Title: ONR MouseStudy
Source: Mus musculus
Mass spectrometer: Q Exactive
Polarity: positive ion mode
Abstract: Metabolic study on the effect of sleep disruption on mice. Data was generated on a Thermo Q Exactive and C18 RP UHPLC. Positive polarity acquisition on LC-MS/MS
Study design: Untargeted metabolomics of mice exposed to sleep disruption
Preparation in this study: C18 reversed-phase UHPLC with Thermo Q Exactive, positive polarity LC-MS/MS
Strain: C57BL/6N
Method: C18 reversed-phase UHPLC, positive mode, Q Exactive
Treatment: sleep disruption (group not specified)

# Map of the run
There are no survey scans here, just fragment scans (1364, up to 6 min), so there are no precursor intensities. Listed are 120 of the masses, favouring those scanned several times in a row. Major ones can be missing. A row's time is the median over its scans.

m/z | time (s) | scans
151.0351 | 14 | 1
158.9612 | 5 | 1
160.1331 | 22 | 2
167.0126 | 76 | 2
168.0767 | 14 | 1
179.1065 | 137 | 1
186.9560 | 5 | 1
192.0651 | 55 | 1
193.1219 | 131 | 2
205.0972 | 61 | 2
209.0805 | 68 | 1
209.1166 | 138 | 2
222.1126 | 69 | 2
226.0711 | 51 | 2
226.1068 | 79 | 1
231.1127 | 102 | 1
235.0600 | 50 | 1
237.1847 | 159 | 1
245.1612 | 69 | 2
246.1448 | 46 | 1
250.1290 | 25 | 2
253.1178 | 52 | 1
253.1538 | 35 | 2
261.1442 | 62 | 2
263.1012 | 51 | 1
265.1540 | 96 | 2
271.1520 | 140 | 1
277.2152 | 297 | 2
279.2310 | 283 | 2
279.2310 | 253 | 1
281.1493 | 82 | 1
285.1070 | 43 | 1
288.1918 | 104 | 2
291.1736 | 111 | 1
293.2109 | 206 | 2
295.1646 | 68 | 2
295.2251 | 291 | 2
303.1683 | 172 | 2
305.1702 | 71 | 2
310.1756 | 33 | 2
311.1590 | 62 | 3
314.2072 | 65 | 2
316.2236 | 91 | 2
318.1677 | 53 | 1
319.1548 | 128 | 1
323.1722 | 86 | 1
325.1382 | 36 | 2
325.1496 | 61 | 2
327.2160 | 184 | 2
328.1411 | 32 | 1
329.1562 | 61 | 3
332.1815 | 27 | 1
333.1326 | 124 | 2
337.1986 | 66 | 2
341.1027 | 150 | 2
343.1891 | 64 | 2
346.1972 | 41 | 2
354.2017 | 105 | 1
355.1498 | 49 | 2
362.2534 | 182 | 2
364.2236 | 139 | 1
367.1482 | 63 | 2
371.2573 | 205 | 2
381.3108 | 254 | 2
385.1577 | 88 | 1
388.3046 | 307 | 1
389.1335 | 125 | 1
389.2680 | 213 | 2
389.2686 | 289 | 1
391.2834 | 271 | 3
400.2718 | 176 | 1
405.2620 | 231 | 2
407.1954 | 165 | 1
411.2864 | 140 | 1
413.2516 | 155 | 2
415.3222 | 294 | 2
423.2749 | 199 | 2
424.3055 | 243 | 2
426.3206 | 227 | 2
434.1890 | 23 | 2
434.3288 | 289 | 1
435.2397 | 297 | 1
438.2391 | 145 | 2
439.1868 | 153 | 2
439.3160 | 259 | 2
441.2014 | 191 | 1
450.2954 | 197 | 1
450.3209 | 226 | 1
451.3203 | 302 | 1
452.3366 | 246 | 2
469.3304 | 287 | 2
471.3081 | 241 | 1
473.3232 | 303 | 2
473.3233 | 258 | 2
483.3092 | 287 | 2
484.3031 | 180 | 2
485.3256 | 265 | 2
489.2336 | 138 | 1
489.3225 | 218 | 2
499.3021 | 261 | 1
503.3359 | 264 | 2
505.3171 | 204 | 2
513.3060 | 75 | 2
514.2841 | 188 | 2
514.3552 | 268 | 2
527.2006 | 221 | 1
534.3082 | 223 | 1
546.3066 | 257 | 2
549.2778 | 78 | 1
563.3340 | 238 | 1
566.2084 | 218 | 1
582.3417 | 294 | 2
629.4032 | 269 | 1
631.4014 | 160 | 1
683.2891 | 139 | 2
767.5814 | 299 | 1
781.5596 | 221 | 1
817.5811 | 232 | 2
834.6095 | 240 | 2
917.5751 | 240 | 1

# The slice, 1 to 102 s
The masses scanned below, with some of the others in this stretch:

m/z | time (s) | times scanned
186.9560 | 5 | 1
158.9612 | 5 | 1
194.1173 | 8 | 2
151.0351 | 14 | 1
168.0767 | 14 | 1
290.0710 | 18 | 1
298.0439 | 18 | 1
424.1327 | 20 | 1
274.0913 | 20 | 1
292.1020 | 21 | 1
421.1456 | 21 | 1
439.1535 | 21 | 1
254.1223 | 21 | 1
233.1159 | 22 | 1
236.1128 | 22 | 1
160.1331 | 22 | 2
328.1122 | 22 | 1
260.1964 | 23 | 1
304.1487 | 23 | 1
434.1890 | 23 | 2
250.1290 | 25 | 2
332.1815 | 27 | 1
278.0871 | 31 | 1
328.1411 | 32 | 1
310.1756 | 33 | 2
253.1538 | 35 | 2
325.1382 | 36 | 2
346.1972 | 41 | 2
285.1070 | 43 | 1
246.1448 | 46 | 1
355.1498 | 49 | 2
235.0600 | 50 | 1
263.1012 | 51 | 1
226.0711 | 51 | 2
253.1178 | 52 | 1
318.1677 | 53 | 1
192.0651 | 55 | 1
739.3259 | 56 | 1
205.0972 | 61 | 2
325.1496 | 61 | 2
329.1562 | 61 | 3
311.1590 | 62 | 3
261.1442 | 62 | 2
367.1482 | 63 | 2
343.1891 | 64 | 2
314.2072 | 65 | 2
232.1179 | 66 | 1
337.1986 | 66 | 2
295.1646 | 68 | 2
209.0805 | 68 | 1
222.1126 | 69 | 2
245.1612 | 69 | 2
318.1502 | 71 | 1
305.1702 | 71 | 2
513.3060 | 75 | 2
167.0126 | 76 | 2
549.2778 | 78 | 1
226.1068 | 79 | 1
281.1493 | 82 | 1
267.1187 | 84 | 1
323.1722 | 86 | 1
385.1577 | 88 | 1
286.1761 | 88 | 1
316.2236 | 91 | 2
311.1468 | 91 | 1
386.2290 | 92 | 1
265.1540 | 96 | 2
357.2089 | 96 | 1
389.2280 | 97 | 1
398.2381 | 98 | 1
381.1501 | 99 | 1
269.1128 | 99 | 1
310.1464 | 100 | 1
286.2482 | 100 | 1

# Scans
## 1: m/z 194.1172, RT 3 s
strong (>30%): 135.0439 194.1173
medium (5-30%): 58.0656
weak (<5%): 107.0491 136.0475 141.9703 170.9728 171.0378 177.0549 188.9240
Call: The ion is C11H16NO2+. This scan alone may not settle the call. Confidence 0.98.
Annotated peaks: 194.1173 precursor | 135.0439 C8H7O2+ (loss of C3H9N) | 107.0491 C7H7O+ (loss of C4H9NO) | 58.0656 C3H8N+ (loss of C8H8O2)

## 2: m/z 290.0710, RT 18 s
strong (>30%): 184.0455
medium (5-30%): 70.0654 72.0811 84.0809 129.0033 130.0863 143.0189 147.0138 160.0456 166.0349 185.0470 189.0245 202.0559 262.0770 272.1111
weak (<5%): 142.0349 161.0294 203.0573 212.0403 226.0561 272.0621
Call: By mass alone: 84.0809 C5H10N+, 72.0811 C4H10N+, 70.0654 C4H8N+.

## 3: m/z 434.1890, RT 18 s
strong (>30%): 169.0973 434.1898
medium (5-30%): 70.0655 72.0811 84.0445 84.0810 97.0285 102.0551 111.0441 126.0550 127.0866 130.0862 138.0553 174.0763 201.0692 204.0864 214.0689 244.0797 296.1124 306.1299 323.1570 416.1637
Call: Ion C17H32N5O4S2+, likely [M+H]+ of C17H31N5O4S2; structure open. This scan alone may not settle the call. Confidence 0.77.
Annotated peaks: 434.1898 precursor | 323.1570 C12H27N4O2S2+ (loss of C5H5NO2) | 306.1299 C12H24N3O2S2+ (loss of C5H8N2O2) | 204.0864 C9H18NS2+ | 169.0973 C8H13N2O2+ | 138.0553 C7H8NO2+ | 130.0862 C6H12NO2+ | 127.0866 C6H11N2O+ | 126.0550 C6H8NO2+ | 111.0441 C6H7O2+ | 102.0551 C4H8NO2+ | 97.0285 C5H5O2+ | 84.0810 C5H10N+ | 84.0445 C4H6NO+ | 72.0811 C4H10N+ | 70.0655 C4H8N+

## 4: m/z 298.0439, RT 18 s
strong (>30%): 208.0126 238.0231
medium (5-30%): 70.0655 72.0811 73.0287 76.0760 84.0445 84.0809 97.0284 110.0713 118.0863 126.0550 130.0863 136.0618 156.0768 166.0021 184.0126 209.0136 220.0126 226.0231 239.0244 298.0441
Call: Losses from the precursor: C2H4O2 to 238.0231. By mass alone: 118.0863 C5H12NO2+, 84.0809 C5H10N+, 84.0445 C4H6NO+, 76.0760 C3H10NO+, 73.0287 C3H5O2+, 72.0811 C4H10N+, 70.0655 C4H8N+.

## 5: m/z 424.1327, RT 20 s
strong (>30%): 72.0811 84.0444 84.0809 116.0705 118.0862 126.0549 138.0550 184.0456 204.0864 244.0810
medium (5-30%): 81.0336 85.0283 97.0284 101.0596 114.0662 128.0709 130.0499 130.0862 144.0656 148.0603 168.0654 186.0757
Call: By mass alone: 144.0656 C6H10NO3+, 130.0499 C5H8NO3+, 128.0709 C6H10NO2+, 118.0862 C5H12NO2+, 116.0705 C5H10NO2+, 85.0283 C4H5O2+, 84.0809 C5H10N+, 84.0444 C4H6NO+, 72.0811 C4H10N+.

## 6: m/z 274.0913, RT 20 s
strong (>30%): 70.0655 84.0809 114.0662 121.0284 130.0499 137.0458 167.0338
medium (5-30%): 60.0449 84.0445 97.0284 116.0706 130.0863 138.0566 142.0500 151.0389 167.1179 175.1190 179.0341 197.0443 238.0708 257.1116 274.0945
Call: Best ion formula, uncertain: C9H17NNaO7+. This ion alone may not settle the call. Confidence 0.70.
Annotated peaks: 197.0443 C9H9O5+ | 179.0341 C9H7O4+ | 167.0338 C8H7O4+ | 151.0389 C8H7O3+ | 142.0500 C6H8NO3+ | 130.0863 C6H12NO2+ (loss of C3H5NaO5) | 130.0499 C5H8NO3+ (loss of C4H9NaO4) | 121.0284 C7H5O2+ | 97.0284 C5H5O2+ | 84.0809 C5H10N+ (loss of C4H7NaO7) | 84.0445 C4H6NO+ (loss of C5H11NaO6) | 70.0655 C4H8N+ | 60.0449 C2H6NO+

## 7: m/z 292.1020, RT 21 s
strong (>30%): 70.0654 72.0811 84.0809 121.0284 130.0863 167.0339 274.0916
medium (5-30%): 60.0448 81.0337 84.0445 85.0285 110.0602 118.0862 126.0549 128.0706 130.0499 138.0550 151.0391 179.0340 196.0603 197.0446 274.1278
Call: Best ion formula, uncertain: C9H19NNaO8+. This ion alone may not settle the call. Confidence 0.82.
Annotated peaks: 197.0446 C9H9O5+ | 196.0603 C9H10NO4+ | 167.0339 C8H7O4+ | 151.0391 C8H7O3+ | 138.0550 C7H8NO2+ | 130.0863 C6H12NO2+ (loss of C3H7NaO6) | 130.0499 C5H8NO3+ | 128.0706 C6H10NO2+ | 126.0549 C6H8NO2+ | 121.0284 C7H5O2+ | 118.0862 C5H12NO2+ (loss of C4H7NaO6) | 110.0602 C6H8NO+ | 85.0285 C4H5O2+ | 84.0809 C5H10N+ | 84.0445 C4H6NO+ | 81.0337 C5H5O+ | 72.0811 C4H10N+ | 70.0654 C4H8N+ | 60.0448 C2H6NO+

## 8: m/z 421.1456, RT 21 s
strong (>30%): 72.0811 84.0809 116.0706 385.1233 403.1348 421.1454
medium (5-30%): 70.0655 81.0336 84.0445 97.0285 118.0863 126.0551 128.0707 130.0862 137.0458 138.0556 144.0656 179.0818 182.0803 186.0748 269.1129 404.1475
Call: Tentative formulas, best first: C16H25N2O11+ 0.58. The first would be C16H24N2O11 as [M+H]+. If C16H25N2O11+: peaks explained: 403.1348 C16H23N2O10+, 385.1233 C16H21N2O9+, 269.1129 C12H17N2O5+, 182.0803 C9H12NO3+, 179.0818 C9H11N2O2+, 144.0656 C6H10NO3+, 138.0556 C7H8NO2+, 130.0862 C6H12NO2+, 128.0707 C6H10NO2+, 126.0551 C6H8NO2+, 118.0863 C5H12NO2+, 116.0706 C5H10NO2+, 97.0285 C5H5O2+, 84.0809 C5H10N+, 84.0445 C4H6NO+, 81.0336 C5H5O+, 72.0811 C4H10N+, 70.0655 C4H8N+. Losses from the precursor: H2O to 403.1348, 2 H2O to 385.1233.

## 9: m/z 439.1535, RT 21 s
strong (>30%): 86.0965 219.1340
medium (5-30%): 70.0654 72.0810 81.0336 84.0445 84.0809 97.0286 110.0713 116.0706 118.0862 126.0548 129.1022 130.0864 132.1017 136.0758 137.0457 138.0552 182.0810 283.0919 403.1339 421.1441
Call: Losses from the precursor: H2O to 421.1441, 2 H2O to 403.1339. By mass alone: 138.0552 C7H8NO2+, 130.0864 C6H12NO2+, 118.0862 C5H12NO2+, 116.0706 C5H10NO2+, 97.0286 C5H5O2+, 86.0965 C5H12N+, 84.0809 C5H10N+, 84.0445 C4H6NO+, 72.0810 C4H10N+, 70.0654 C4H8N+.

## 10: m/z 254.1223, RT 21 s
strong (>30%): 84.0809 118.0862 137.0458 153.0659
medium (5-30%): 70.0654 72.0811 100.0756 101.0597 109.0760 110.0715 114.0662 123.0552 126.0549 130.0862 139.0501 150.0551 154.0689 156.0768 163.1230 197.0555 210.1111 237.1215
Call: Best ion formula, uncertain: C9H20NO7+. This ion alone may not settle the call.

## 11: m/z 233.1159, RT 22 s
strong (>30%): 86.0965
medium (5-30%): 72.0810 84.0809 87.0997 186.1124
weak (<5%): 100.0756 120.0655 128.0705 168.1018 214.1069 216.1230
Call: By mass alone: 86.0965 C5H12N+, 84.0809 C5H10N+, 72.0810 C4H10N+.

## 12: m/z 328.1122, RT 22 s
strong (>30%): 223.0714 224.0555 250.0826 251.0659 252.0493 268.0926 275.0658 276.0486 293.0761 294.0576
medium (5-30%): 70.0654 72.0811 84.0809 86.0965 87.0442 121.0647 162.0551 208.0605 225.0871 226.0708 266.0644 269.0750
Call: Likely metal adduct ion. Confidence 0.56.

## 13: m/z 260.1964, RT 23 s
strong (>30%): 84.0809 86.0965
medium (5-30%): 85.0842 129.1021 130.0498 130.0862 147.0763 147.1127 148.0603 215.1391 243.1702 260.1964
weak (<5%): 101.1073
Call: Ion C12H26N3O3+, likely [M+H]+ of C12H25N3O3; structure open. Confidence 0.97. Class: Carboxylic acids and derivatives.
Candidates for C12H25N3O3 [M+H]+, with the chance of each: 9% Lysyl-Isoleucine, CCC(C)C(NC(=O)C(N)CCCCN)C(=O)O | 5% isoleucyl-lysine, CCC(C)C(N)C(=O)NC(CCCCN)C(=O)O | 5% H-Lys-Leu-OH, CC(C)CC(NC(=O)C(N)CCCCN)C(=O)O | 3% 6-amino-2-(2-aminohexanoylamino)hexanoic acid, CCCCC(N)C(=O)NC(CCCCN)C(=O)O | 78% something else
Annotated peaks: 260.1964 precursor | 243.1702 C12H23N2O3+ (loss of NH3) | 215.1391 C10H19N2O3+ (loss of C2H7N) | 147.1127 C6H15N2O2+ (loss of C6H11NO) | 147.0763 C5H11N2O3+ (loss of C7H15N) | 130.0862 C6H12NO2+ (loss of C6H14N2O) | 130.0498 C5H8NO3+ (loss of C7H18N2) | 129.1021 C6H13N2O+ (loss of C6H13NO2) | 101.1073 C5H13N2+ (loss of C7H13NO3) | 86.0965 C5H12N+ (loss of C7H14N2O3) | 84.0809 C5H10N+ (loss of C7H16N2O3)

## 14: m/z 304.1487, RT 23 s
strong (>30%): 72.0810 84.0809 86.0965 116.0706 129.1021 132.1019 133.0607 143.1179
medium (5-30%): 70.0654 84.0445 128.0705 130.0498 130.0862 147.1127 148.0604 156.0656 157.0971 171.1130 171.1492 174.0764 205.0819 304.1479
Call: Ion C12H22N3O6+, likely [M+H]+ of C12H21N3O6; structure open. Confidence 0.90.
Annotated peaks: 304.1479 precursor | 205.0819 C7H13N2O5+ (loss of C5H9NO) | 174.0764 C7H12NO4+ (loss of C5H10N2O2) | 171.1492 C9H19N2O+ (loss of C3H3NO5) | 171.1130 C8H15N2O2+ (loss of C4H7NO4) | 157.0971 C7H13N2O2+ (loss of C5H9NO4) | 156.0656 C7H10NO3+ (loss of C5H12N2O3) | 148.0604 C5H10NO4+ (loss of C7H12N2O2) | 147.1127 C6H15N2O2+ (loss of C6H7NO4) | 143.1179 C7H15N2O+ (loss of C5H7NO5) | 133.0607 C4H9N2O3+ (loss of C8H13NO3) | 132.1019 C6H14NO2+ (loss of C6H8N2O4) | 130.0862 C6H12NO2+ (loss of C6H10N2O4) | 130.0498 C5H8NO3+ (loss of C7H14N2O3) | 129.1021 C6H13N2O+ (loss of C6H9NO5) | 128.0705 C6H10NO2+ (loss of C6H12N2O4) | 116.0706 C5H10NO2+ (loss of C7H12N2O4) | 86.0965 C5H12N+ | 84.0809 C5H10N+ | 84.0445 C4H6NO+ | 72.0810 C4H10N+ | 70.0654 C4H8N+

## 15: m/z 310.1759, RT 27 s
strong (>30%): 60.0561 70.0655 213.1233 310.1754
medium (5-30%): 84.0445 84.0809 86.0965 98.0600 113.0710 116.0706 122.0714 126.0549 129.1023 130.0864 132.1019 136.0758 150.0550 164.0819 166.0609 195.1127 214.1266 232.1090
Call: [M+H]+ of C15H23N3O4; a weak lead is Pro-Pro-Pro, O=C(O)C1CCCN1C(=O)C1CCCN1C(=O)C1CCCN1 or something close to it. Confidence 0.56.
Annotated peaks: 310.1754 precursor | 213.1233 C10H17N2O3+ (loss of C5H7NO) | 195.1127 C10H15N2O2+ (loss of C5H9NO2) | 166.0609 C7H8N3O2+ (loss of C8H16O2) | 164.0819 C8H10N3O+ (loss of C7H14O3) | 150.0550 C8H8NO2+ (loss of C7H16N2O2) | 136.0758 C8H10NO+ (loss of C7H14N2O3) | 132.1019 C6H14NO2+ (loss of C9H10N2O2) | 130.0864 C6H12NO2+ (loss of C9H12N2O2) | 129.1023 C6H13N2O+ (loss of C9H11NO3) | 126.0549 C6H8NO2+ (loss of C9H16N2O2) | 122.0714 C6H8N3+ (loss of C9H16O4) | 116.0706 C5H10NO2+ (loss of C10H14N2O2) | 113.0710 C5H9N2O+ (loss of C10H15NO3) | 98.0600 C5H8NO+ | 86.0965 C5H12N+ | 84.0809 C5H10N+ | 84.0445 C4H6NO+ | 70.0655 C4H8N+

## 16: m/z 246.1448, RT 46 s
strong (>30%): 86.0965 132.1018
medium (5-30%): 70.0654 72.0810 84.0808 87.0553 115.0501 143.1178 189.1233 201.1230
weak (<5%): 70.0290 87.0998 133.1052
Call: [M+H]+ of C10H19N3O4; a weak lead is Gly-Gly-Leu, CC(C)CC(NC(=O)CNC(=O)CN)C(=O)O or something close to it. Confidence 0.59. Class: Carboxylic acids and derivatives.
Annotated peaks: 201.1230 C9H17N2O3+ (loss of CH3NO) | 189.1233 C8H17N2O3+ (loss of C2H3NO) | 143.1178 C7H15N2O+ (loss of C3H5NO3) | 132.1018 C6H14NO2+ (loss of C4H6N2O2) | 115.0501 C4H7N2O2+ (loss of C6H13NO2) | 87.0553 C3H7N2O+ (loss of C7H13NO3) | 86.0965 C5H12N+ (loss of C5H8N2O4) | 84.0808 C5H10N+ (loss of C5H10N2O4) | 72.0810 C4H10N+ (loss of C6H10N2O4) | 70.0654 C4H8N+ (loss of C6H12N2O4) | 70.0290 C3H4NO+ (loss of C7H16N2O3)

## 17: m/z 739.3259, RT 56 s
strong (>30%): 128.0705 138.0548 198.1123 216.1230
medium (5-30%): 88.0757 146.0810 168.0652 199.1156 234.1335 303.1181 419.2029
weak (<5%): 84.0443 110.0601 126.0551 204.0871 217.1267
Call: Tentative formulas, best first: C27H55N4O17S+ 0.86. If C27H55N4O17S+: assigned ions: 234.1335 C10H20NO5+, 216.1230 C10H18NO4+, 204.0871 C8H14NO5+, 198.1123 C10H16NO3+, 168.0652 C8H10NO3+, 146.0810 C6H12NO3+, 138.0548 C7H8NO2+, 128.0705 C6H10NO2+, 126.0551 C6H8NO2+, 110.0601 C6H8NO+, 88.0757 C4H10NO+, 84.0443 C4H6NO+.

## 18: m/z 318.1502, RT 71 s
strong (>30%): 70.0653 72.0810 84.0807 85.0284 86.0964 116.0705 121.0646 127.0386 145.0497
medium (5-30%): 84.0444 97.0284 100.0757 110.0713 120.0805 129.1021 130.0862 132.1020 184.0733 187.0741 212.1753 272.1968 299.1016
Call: By mass alone: 120.0805 C8H10N+, 116.0705 C5H10NO2+, 86.0964 C5H12N+, 85.0284 C4H5O2+, 84.0807 C5H10N+, 84.0444 C4H6NO+, 72.0810 C4H10N+, 70.0653 C4H8N+.

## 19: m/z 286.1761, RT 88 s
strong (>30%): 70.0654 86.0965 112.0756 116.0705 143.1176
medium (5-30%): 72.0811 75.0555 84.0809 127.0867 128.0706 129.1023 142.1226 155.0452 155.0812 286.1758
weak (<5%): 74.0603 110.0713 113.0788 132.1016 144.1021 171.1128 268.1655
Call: Ion C13H24N3O4+, likely [M+H]+ of C13H23N3O4; structure open. Confidence 0.98.
Candidates for C13H23N3O4 [M+H]+, with the chance of each: 39% Gly-Ile-Pro, CCC(C)C(NC(=O)CN)C(=O)N1CCCC1C(=O)O | 61% something else
Annotated peaks: 286.1758 precursor | 268.1655 C13H22N3O3+ (loss of H2O) | 171.1128 C8H15N2O2+ (loss of C5H9NO2) | 155.0812 C7H11N2O2+ (loss of C6H13NO2) | 155.0452 C6H7N2O3+ (loss of C7H17NO) | 144.1021 C7H14NO2+ (loss of C6H10N2O2) | 143.1176 C7H15N2O+ (loss of C6H9NO3) | 142.1226 C8H16NO+ (loss of C5H8N2O3) | 132.1016 C6H14NO2+ (loss of C7H10N2O2) | 129.1023 C6H13N2O+ (loss of C7H11NO3) | 128.0706 C6H10NO2+ (loss of C7H14N2O2) | 127.0867 C6H11N2O+ (loss of C7H13NO3) | 116.0705 C5H10NO2+ (loss of C8H14N2O2) | 112.0756 C6H10NO+ (loss of C7H14N2O3) | 110.0713 C5H8N3+ (loss of C8H16O4) | 86.0965 C5H12N+ | 84.0809 C5H10N+ | 75.0555 C2H7N2O+ | 74.0603 C3H8NO+ | 72.0811 C4H10N+ | 70.0654 C4H8N+

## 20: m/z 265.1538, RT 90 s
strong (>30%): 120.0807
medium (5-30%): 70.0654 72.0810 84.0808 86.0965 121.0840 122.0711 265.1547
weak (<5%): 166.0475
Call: C14H20N2O3, [M+H]+: Phenylalanylvaline or an isomer (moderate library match). CC(C)C(NC(=O)C(N)Cc1ccccc1)C(=O)O.
Annotated peaks: 265.1547 precursor | 120.0807 C8H10N+ (loss of C6H11NO3) | 86.0965 C5H12N+ (loss of C9H9NO3) | 84.0808 C5H10N+ (loss of C9H11NO3) | 72.0810 C4H10N+ (loss of C10H11NO3) | 70.0654 C4H8N+ (loss of C10H13NO3)

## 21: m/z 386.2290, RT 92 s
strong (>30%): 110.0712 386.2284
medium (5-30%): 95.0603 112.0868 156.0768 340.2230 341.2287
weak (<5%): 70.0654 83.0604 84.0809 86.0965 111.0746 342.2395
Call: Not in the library, but it fragments like a known compound (CCCCCC(C)NC(Cc1cnc[nH]1)C(=O)O) offset by +132.0423 = +C5H8O4. Likely C18H31N3O6, observed as [M+H]+. Treat the relationship as a lead only.
Annotated peaks: 386.2284 precursor | 342.2395 C17H32N3O4+ (loss of CO2) | 340.2230 C17H30N3O4+ (loss of CH2O2) | 156.0768 C6H10N3O2+ | 112.0868 C5H10N3+ | 110.0712 C5H8N3+ | 95.0603 C5H7N2+ | 83.0604 C4H7N2+

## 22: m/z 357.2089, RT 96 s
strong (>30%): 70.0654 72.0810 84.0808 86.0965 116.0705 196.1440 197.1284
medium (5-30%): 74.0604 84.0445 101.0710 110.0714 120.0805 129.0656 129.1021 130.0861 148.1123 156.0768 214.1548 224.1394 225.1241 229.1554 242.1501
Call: By mass alone: 148.1123 C10H14N+, 129.0656 C5H9N2O2+, 120.0805 C8H10N+, 116.0705 C5H10NO2+, 101.0710 C4H9N2O+, 86.0965 C5H12N+, 84.0808 C5H10N+, 84.0445 C4H6NO+, 74.0604 C3H8NO+, 72.0810 C4H10N+, 70.0654 C4H8N+.

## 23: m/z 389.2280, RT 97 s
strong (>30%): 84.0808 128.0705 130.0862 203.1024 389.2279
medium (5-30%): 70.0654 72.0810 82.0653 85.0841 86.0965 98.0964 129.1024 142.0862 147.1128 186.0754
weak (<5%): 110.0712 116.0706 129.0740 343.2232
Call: Ion C18H33N2O7+, likely [M+H]+ of C18H32N2O7; structure open. Confidence 0.95. Class: Carboxylic acids and derivatives.
Annotated peaks: 389.2279 precursor | 343.2232 C17H31N2O5+ (loss of CH2O2) | 203.1024 C8H15N2O4+ (loss of C10H18O3) | 186.0754 C8H12NO4+ | 147.1128 C6H15N2O2+ | 142.0862 C7H12NO2+ | 130.0862 C6H12NO2+ | 129.1024 C6H13N2O+ | 128.0705 C6H10NO2+ | 116.0706 C5H10NO2+ | 98.0964 C6H12N+ | 86.0965 C5H12N+ | 84.0808 C5H10N+ | 82.0653 C5H8N+ | 72.0810 C4H10N+ | 70.0654 C4H8N+

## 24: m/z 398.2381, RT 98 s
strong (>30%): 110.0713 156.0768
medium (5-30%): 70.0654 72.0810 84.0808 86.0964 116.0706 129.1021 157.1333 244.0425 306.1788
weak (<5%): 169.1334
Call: Best ion formula, uncertain: C18H32N5O5+. Confidence 0.53.
Annotated peaks: 306.1788 C11H24N5O5+ (loss of C7H8) | 169.1334 C9H17N2O+ | 157.1333 C8H17N2O+ | 156.0768 C6H10N3O2+ | 129.1021 C6H13N2O+ | 116.0706 C5H10NO2+ | 110.0713 C5H8N3+ | 86.0964 C5H12N+ | 84.0808 C5H10N+ | 72.0810 C4H10N+ | 70.0654 C4H8N+

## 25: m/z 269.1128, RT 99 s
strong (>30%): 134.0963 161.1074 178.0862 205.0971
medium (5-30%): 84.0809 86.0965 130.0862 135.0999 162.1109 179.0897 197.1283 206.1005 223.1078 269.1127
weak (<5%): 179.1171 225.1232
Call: Ion C12H17N2O5+, likely [M+H]+ of C12H16N2O5; structure open. Confidence 0.99.
Candidates for C12H16N2O5 [M+H]+, with the chance of each: 18% NC(CCCCn1c(C=O)ccc1C(=O)O)C(=O)O (in silico) | 82% something else
Annotated peaks: 269.1127 precursor | 225.1232 C11H17N2O3+ (loss of CO2) | 223.1078 C11H15N2O3+ (loss of CH2O2) | 205.0971 C11H13N2O2+ (loss of CH2O2 + H2O) | 197.1283 C10H17N2O2+ (loss of C2O3) | 179.1171 C10H15N2O+ (loss of C2H2O4) | 178.0862 C10H12NO2+ (loss of C2H5NO3) | 161.1074 C10H13N2+ (loss of C2H4O5) | 134.0963 C9H12N+ (loss of C3H5NO5) | 130.0862 C6H12NO2+ (loss of C6H5NO3) | 86.0965 C5H12N+ (loss of C7H5NO5) | 84.0809 C5H10N+ (loss of C7H7NO5)

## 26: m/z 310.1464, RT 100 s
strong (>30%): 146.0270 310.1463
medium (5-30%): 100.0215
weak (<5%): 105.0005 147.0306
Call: Best formula C16H23NO3S as [M+H]+; not identified further.
Annotated peaks: 310.1463 precursor | 146.0270 C5H8NO2S+ (loss of C11H16O) | 105.0005 C3H5O2S+ | 100.0215 C4H6NS+

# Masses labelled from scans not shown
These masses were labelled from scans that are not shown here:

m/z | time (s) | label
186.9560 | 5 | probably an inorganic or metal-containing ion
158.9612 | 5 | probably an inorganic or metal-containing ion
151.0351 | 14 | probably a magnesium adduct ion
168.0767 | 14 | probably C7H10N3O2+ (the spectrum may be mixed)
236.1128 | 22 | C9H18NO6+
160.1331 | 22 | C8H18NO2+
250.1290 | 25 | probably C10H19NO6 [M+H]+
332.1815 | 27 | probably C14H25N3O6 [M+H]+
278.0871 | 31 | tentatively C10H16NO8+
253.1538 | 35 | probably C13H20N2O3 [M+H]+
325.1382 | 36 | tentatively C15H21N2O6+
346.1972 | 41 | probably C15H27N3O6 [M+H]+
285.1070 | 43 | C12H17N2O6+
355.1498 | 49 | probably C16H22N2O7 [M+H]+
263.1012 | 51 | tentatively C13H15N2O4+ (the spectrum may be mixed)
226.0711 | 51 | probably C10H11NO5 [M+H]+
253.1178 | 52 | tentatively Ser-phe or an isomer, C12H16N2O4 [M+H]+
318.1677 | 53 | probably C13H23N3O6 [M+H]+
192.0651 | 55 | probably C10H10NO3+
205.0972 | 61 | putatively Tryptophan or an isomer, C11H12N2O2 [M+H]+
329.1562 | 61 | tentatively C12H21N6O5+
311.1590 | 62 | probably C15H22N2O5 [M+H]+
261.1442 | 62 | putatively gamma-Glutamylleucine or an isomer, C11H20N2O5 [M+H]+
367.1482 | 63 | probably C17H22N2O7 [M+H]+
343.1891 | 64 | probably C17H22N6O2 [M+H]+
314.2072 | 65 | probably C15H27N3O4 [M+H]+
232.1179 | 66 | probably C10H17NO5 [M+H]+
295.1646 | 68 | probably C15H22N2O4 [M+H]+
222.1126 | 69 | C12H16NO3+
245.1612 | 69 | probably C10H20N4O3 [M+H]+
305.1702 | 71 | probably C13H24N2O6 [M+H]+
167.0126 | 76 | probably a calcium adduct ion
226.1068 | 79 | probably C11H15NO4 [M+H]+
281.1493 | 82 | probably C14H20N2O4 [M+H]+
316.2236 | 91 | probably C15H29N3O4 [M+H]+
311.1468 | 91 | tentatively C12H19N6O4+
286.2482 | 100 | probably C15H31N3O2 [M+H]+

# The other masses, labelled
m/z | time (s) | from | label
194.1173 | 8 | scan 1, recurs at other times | probably C11H16NO2+ (perhaps background, or a peak's tail)
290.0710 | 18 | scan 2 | unlabelled
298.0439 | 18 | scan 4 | unlabelled
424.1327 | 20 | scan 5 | unlabelled
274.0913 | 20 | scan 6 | tentatively C9H17NNaO7+
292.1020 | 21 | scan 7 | tentatively C9H19NNaO8+
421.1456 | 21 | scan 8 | unlabelled
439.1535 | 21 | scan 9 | unlabelled
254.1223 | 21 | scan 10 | tentatively C9H20NO7+
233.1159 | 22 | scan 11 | unlabelled
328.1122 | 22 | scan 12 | probably a metal adduct ion
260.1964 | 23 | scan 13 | probably C12H25N3O3 [M+H]+
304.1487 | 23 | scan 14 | probably C12H21N3O6 [M+H]+
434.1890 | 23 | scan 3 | probably C17H31N5O4S2 [M+H]+
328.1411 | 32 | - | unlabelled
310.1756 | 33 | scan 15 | tentatively Pro-Pro-Pro or an isomer, C15H23N3O4 [M+H]+
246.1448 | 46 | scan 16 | tentatively Gly-Gly-Leu or an isomer, C10H19N3O4 [M+H]+
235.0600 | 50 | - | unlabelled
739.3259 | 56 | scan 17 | unlabelled
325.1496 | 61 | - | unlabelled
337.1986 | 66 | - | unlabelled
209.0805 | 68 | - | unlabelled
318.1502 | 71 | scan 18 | unlabelled
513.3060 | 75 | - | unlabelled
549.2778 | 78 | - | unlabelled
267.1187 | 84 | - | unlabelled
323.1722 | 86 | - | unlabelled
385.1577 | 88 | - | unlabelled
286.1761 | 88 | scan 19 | probably C13H23N3O4 [M+H]+
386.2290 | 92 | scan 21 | probably C18H31N3O6 [M+H]+
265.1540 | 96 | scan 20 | tentatively Phenylalanylvaline or an isomer, C14H20N2O3 [M+H]+
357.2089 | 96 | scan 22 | unlabelled
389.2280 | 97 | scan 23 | probably C18H32N2O7 [M+H]+
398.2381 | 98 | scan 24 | tentatively C18H32N5O5+
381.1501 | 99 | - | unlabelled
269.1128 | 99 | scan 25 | probably C12H16N2O5 [M+H]+
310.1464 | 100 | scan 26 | probably C16H23NO3S [M+H]+